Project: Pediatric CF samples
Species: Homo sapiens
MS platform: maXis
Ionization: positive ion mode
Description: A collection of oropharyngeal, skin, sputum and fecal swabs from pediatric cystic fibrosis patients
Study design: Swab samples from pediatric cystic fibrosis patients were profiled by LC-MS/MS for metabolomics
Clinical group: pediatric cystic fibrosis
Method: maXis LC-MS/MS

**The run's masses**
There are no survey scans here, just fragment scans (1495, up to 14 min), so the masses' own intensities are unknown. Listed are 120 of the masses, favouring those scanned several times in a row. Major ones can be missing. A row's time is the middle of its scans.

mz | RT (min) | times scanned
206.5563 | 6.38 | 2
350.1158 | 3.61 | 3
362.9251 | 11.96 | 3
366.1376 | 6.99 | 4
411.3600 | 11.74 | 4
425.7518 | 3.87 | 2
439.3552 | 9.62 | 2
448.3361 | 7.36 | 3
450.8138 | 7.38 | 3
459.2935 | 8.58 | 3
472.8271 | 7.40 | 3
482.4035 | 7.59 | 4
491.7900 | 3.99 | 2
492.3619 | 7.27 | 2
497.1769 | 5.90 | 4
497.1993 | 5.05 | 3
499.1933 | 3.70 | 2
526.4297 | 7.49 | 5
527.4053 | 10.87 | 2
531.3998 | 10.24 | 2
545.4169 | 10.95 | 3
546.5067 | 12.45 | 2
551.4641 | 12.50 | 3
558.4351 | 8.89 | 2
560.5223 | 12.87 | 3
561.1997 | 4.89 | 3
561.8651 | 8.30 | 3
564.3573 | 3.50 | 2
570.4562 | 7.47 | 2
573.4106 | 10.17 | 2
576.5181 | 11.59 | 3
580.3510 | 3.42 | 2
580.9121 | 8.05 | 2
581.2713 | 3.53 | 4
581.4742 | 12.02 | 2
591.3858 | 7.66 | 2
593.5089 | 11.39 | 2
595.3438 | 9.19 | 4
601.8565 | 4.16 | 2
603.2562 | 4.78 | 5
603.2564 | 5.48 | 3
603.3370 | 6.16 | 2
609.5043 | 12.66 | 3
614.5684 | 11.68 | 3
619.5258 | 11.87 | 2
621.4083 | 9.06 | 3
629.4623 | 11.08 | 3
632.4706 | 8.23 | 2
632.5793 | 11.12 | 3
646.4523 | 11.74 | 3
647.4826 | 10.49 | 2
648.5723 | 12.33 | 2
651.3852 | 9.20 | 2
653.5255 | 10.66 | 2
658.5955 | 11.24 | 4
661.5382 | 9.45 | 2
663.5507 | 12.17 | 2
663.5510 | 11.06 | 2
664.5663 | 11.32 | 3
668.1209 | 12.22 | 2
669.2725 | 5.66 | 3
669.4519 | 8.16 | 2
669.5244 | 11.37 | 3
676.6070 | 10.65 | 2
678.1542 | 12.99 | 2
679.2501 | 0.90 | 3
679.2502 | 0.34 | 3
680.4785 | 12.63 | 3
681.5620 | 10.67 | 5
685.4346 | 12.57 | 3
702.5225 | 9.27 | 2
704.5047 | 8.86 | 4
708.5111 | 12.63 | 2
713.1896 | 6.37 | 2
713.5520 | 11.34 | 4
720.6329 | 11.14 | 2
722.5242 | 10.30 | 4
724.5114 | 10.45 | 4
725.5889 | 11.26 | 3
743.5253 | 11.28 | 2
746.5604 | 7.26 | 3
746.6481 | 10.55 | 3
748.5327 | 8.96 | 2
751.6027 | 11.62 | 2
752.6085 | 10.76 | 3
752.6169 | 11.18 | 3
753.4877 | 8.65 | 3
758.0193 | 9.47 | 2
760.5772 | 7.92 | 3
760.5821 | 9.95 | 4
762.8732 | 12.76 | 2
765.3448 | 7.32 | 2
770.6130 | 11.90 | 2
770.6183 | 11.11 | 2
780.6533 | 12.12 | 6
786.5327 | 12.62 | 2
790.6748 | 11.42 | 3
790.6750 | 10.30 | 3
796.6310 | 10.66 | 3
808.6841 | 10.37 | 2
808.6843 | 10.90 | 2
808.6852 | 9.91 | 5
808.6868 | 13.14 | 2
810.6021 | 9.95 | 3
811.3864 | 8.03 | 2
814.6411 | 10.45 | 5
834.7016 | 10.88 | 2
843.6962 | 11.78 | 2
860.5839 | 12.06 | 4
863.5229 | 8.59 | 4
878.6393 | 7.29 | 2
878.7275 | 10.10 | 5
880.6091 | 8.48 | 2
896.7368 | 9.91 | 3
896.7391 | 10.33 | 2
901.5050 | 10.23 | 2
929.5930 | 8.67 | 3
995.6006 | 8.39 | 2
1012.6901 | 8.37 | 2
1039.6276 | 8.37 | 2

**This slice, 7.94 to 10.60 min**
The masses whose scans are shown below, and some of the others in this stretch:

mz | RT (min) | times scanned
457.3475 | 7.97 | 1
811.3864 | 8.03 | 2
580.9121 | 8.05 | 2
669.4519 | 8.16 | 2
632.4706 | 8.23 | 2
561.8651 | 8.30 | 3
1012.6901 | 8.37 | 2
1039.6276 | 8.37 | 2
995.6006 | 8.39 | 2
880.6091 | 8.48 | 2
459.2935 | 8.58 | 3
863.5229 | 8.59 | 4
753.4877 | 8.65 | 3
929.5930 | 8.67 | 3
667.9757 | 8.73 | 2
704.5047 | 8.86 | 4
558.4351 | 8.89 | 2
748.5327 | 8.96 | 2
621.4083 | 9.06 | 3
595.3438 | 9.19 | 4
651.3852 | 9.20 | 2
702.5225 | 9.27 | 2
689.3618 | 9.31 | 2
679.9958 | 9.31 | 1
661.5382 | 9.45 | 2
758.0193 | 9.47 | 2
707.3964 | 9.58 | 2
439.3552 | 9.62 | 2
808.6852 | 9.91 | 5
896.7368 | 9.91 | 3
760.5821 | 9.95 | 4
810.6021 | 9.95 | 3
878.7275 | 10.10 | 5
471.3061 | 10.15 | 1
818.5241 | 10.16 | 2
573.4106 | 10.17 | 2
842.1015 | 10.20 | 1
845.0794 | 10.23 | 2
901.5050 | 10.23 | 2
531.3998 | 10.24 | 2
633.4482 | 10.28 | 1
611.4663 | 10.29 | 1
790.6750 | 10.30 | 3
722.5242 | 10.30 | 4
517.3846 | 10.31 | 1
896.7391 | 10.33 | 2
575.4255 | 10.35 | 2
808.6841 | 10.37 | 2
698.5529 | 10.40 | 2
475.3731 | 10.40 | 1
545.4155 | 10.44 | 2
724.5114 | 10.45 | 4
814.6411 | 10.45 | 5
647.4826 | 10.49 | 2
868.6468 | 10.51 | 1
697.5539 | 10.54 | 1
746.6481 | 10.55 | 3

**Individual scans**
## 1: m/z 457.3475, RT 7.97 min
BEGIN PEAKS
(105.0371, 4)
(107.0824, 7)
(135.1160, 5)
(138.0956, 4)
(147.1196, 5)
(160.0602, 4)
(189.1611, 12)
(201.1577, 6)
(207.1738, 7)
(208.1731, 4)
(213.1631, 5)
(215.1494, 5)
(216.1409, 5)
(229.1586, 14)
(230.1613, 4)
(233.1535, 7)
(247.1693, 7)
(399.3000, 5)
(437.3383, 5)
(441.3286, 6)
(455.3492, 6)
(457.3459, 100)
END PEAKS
Fragments with one fitting formula: 135.1160 C10H15+.

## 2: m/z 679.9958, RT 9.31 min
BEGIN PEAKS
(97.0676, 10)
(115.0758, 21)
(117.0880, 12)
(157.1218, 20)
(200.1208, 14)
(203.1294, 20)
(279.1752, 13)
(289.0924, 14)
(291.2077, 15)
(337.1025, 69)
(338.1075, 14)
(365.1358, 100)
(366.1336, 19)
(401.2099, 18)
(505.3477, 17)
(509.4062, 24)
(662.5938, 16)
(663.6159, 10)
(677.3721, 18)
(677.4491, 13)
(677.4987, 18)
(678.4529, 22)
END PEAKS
Fragments with one fitting formula: 157.1218 C9H17O2+, 115.0758 C6H11O2+.

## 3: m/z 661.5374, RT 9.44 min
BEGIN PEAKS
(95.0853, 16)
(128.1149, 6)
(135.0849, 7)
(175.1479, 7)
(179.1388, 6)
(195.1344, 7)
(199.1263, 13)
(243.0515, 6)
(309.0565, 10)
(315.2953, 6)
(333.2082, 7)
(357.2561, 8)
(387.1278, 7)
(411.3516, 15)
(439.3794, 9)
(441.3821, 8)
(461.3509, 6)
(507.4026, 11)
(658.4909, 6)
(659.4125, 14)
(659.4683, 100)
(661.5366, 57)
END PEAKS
Fragments with one fitting formula: 95.0853 C7H11+.

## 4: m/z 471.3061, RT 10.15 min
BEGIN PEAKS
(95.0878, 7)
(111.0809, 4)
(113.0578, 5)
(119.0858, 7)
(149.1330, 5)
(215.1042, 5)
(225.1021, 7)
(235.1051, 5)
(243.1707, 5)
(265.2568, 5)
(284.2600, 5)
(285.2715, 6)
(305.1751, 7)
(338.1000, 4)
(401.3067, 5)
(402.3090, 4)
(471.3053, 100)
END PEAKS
The ion is C27H44NaO5+. Another ion of the same compound would help confirm this.

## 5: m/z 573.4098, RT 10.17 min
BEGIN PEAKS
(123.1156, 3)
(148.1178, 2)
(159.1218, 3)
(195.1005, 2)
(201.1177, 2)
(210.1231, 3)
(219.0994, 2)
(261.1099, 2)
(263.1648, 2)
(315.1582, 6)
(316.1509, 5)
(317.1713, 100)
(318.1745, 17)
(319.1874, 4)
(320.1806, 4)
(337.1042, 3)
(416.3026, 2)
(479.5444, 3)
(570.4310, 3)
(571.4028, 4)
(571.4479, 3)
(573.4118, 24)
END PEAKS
C33H58NaO6+; most likely C33H58O6 as [M+Na]+. No structure assigned. Confidence 0.74.
Fragment ions: 573.4118 C33H58NaO6+ precursor | 319.1874 C17H28NaO4+ | 317.1713 C17H26NaO4+

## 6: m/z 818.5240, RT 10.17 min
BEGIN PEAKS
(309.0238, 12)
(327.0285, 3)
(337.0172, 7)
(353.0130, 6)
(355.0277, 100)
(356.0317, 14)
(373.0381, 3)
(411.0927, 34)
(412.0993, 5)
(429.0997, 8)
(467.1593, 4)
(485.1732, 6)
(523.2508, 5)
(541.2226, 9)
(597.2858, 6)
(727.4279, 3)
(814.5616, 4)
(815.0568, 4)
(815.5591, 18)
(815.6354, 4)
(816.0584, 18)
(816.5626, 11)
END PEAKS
Tentative composition C42H76NO14+. Another ion of the same compound would help confirm this. Confidence 0.82.
Fragment ions: 429.0997 C18H21O12+ | 411.0927 C18H19O11+ | 355.0277 C14H11O11+ | 353.0130 C14H9O11+ | 337.0172 C14H9O10+ | 309.0238 C13H9O9+

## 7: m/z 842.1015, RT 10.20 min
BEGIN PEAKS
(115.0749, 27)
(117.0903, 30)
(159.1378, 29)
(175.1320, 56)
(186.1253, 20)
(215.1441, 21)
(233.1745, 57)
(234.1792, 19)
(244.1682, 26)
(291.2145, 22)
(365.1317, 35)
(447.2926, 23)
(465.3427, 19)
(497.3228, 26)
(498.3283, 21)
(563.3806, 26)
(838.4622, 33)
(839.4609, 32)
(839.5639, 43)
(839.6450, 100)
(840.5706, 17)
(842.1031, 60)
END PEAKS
Fragments with one fitting formula: 159.1378 C9H19O2+.

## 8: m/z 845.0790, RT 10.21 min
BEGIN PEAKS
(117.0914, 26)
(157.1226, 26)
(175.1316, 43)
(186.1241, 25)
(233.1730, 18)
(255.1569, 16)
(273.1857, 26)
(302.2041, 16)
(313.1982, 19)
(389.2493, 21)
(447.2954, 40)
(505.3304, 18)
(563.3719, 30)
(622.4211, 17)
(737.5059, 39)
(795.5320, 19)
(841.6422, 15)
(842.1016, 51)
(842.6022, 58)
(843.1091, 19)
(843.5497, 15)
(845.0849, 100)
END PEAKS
Fragments with one fitting formula: 157.1226 C9H17O2+, 117.0914 C6H13O2+.

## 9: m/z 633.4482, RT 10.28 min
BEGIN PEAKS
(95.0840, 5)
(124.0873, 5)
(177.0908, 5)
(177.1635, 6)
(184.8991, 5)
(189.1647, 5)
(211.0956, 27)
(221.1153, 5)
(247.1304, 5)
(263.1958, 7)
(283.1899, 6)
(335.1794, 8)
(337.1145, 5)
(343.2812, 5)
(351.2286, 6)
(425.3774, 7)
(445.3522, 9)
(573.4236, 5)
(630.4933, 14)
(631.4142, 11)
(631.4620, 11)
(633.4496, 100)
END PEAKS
Tentative composition C39H62NaO5+. Another ion of the same compound would help confirm this.

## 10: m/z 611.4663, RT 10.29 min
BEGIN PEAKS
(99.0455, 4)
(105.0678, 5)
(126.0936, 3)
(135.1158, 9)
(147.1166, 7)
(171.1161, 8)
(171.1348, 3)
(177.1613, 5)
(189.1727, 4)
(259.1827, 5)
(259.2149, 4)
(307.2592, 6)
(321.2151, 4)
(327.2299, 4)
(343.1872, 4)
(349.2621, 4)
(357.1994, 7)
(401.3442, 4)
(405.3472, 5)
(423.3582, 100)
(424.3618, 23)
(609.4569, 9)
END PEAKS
The ion is C39H63O5+. This scan alone may not settle the call.

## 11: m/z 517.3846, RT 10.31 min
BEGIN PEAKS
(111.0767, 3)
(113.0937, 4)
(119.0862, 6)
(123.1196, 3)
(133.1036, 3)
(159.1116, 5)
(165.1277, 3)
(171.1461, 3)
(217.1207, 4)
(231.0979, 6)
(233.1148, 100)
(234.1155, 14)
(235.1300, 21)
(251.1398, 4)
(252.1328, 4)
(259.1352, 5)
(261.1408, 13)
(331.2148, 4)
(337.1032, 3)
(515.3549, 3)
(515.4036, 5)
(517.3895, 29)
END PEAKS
Tentative composition C30H54NaO5+. Another ion of the same compound would help confirm this. Confidence 0.68.
Fragment ions: 517.3895 C30H54NaO5+ precursor | 235.1300 C12H20NaO3+ | 233.1148 C12H18NaO3+ | 231.0979 C12H16NaO3+

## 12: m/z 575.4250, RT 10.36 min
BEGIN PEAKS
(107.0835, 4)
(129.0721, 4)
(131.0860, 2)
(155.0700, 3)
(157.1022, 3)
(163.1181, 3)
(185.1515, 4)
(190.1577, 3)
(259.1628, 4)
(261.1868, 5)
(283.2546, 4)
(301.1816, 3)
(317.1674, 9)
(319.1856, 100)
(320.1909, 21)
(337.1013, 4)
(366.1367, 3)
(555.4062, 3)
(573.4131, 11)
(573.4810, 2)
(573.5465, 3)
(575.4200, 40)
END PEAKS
C33H60NaO6+; most likely C33H60O6 as [M+Na]+. No structure assigned. This scan alone may not settle the call. Confidence 0.89.
Fragment ions: 575.4200 C33H60NaO6+ precursor | 319.1856 C17H28NaO4+

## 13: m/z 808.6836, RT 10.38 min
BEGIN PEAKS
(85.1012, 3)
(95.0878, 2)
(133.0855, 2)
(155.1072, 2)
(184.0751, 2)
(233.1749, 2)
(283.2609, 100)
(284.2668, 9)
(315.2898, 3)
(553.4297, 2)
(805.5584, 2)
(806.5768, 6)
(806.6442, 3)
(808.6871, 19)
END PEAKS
Tentative composition C45H94NO10+. Confidence 0.59.
Fragment ions: 808.6871 C45H94NO10+ precursor | 283.2609 C18H35O2+
Structure candidates for C45H90O10 [M+NH4]+, most likely first: CCCCCCCCCCCCCCCC(=O)OCCOCCOCCOCCOCCOCCOCCOCCOCCCCCCCCCCCCC 0.48 | other 0.52

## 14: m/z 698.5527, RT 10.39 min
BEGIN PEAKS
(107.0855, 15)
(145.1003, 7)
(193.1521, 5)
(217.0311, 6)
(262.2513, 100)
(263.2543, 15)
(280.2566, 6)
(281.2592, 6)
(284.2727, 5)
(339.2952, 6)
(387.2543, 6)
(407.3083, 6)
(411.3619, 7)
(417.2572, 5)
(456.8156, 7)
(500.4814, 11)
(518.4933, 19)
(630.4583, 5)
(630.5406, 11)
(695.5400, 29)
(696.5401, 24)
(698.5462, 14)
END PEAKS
Probably HexCer 34:2;O2, C40H75NO8, as [M+H]+. Confidence 0.83.
Fragment ions: 698.5462 C40H76NO8+ precursor | 518.4933 C34H64NO2+ | 500.4814 C34H62NO+ | 262.2513 C18H32N+ | 145.1003 C11H13+ | 107.0855 C8H11+

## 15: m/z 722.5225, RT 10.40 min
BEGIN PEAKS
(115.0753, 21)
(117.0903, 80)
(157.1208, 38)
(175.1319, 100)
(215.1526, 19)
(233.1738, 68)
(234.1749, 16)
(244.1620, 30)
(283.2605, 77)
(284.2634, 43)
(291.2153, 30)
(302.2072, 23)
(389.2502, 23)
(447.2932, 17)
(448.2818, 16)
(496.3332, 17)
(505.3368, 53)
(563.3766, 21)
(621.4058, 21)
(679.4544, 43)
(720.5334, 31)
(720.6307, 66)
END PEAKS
Fragments with one fitting formula: 115.0753 C6H11O2+.

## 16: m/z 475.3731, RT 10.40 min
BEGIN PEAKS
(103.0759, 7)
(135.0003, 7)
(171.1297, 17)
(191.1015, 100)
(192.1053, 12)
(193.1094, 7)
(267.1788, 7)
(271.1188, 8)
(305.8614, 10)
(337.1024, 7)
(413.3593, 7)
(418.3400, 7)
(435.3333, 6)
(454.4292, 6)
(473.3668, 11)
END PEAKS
Candidate ion formulas, none certain: C25H51N2O6+ 0.18.

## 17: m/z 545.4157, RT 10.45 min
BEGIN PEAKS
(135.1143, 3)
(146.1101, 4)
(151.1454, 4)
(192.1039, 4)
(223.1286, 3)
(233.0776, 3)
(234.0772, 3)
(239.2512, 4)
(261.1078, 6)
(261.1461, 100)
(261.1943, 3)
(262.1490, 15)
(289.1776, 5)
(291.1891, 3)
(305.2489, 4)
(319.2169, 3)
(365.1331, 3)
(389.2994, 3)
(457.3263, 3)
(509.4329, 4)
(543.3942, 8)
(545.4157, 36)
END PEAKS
Tentative composition C32H58NaO5+. Confidence 0.80.
Fragment ions: 545.4157 C32H58NaO5+ precursor | 261.1461 C14H22NaO3+ | 261.1078 C13H18NaO4+

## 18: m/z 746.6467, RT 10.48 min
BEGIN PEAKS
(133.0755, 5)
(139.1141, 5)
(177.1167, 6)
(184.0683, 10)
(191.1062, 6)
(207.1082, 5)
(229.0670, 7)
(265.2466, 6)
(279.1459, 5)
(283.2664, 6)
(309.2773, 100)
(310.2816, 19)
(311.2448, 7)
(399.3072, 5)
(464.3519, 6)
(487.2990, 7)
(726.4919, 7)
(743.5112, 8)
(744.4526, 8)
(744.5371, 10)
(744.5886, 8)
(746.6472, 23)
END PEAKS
Tentative composition C43H88NO8+. Another ion of the same compound would help confirm this. Confidence 0.57.
Fragment ions: 746.6472 C43H88NO8+ precursor | 399.3072 C23H43O5+ | 309.2773 C20H37O2+ | 191.1062 C12H15O2+

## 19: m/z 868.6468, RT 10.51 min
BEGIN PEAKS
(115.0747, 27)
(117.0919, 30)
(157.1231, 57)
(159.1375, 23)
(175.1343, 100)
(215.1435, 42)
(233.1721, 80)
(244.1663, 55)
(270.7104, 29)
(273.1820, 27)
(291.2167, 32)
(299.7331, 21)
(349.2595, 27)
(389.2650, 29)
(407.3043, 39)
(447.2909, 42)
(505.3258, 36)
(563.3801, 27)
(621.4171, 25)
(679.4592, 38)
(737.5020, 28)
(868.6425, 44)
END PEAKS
Fragments with one fitting formula: 159.1375 C9H19O2+.

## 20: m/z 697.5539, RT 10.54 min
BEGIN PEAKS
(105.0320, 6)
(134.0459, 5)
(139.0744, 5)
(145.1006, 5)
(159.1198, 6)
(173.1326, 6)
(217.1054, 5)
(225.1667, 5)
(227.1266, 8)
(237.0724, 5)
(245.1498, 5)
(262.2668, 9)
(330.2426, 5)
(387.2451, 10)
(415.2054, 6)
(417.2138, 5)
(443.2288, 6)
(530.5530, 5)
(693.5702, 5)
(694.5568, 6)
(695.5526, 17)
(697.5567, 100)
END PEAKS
Fragments with one fitting formula: 173.1326 C13H17+, 145.1006 C11H13+.

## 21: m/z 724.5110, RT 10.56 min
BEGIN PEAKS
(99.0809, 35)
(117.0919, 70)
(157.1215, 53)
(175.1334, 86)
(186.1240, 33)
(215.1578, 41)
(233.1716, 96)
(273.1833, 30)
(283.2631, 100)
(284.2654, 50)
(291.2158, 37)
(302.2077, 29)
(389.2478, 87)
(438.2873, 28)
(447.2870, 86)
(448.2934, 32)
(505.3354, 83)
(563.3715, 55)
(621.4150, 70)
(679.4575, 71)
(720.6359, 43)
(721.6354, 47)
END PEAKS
Fragments with one fitting formula: 99.0809 C6H11O+.

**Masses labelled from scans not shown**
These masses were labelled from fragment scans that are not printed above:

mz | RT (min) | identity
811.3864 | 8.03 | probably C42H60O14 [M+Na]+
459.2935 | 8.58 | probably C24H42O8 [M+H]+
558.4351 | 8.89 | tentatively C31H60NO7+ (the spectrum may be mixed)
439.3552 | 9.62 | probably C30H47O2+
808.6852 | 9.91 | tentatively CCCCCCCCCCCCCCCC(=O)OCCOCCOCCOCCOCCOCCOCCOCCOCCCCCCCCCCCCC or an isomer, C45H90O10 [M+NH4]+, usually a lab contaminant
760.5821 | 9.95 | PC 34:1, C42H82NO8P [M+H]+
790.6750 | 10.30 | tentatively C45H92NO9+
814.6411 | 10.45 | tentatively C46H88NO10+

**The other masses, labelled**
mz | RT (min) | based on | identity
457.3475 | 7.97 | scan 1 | unknown
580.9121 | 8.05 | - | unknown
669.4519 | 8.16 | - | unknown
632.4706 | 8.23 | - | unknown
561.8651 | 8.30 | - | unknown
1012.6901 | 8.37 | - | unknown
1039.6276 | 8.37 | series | probably an ethoxylated polymer, one of a series with steps of C2H4O
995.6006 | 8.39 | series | probably an ethoxylated polymer, one of a series with steps of C2H4O
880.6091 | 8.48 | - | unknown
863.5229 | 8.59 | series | probably an ethoxylated polymer, one of a series with steps of C2H4O
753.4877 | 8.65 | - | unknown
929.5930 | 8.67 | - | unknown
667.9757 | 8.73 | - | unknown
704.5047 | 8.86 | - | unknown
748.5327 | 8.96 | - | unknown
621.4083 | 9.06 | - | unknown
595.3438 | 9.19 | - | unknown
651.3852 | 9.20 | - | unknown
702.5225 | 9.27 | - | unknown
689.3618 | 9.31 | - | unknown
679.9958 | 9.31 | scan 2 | unknown
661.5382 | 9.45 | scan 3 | unknown
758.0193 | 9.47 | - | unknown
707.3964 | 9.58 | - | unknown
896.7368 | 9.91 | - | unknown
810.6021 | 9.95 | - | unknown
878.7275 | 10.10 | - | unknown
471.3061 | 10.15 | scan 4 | probably C27H44NaO5+
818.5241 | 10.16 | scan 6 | tentatively C42H76NO14+
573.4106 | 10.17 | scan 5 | probably C33H58O6 [M+Na]+
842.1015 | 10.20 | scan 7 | unknown
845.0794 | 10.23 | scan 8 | unknown
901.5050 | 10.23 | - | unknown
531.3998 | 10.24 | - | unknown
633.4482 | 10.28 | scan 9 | tentatively C39H62NaO5+
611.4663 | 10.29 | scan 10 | probably C39H63O5+
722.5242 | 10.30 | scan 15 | unknown
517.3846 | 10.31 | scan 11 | tentatively C30H54NaO5+
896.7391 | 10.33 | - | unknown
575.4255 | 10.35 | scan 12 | probably C33H60O6 [M+Na]+
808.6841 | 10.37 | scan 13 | tentatively C45H94NO10+
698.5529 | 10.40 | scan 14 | likely HexCer 34:2;O2, C40H75NO8 [M+H]+
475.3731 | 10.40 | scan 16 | unknown
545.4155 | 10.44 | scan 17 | tentatively C32H58NaO5+
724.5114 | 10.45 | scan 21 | unknown
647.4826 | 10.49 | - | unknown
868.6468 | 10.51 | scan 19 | unknown
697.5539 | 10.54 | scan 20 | unknown
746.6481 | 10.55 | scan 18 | tentatively C43H88NO8+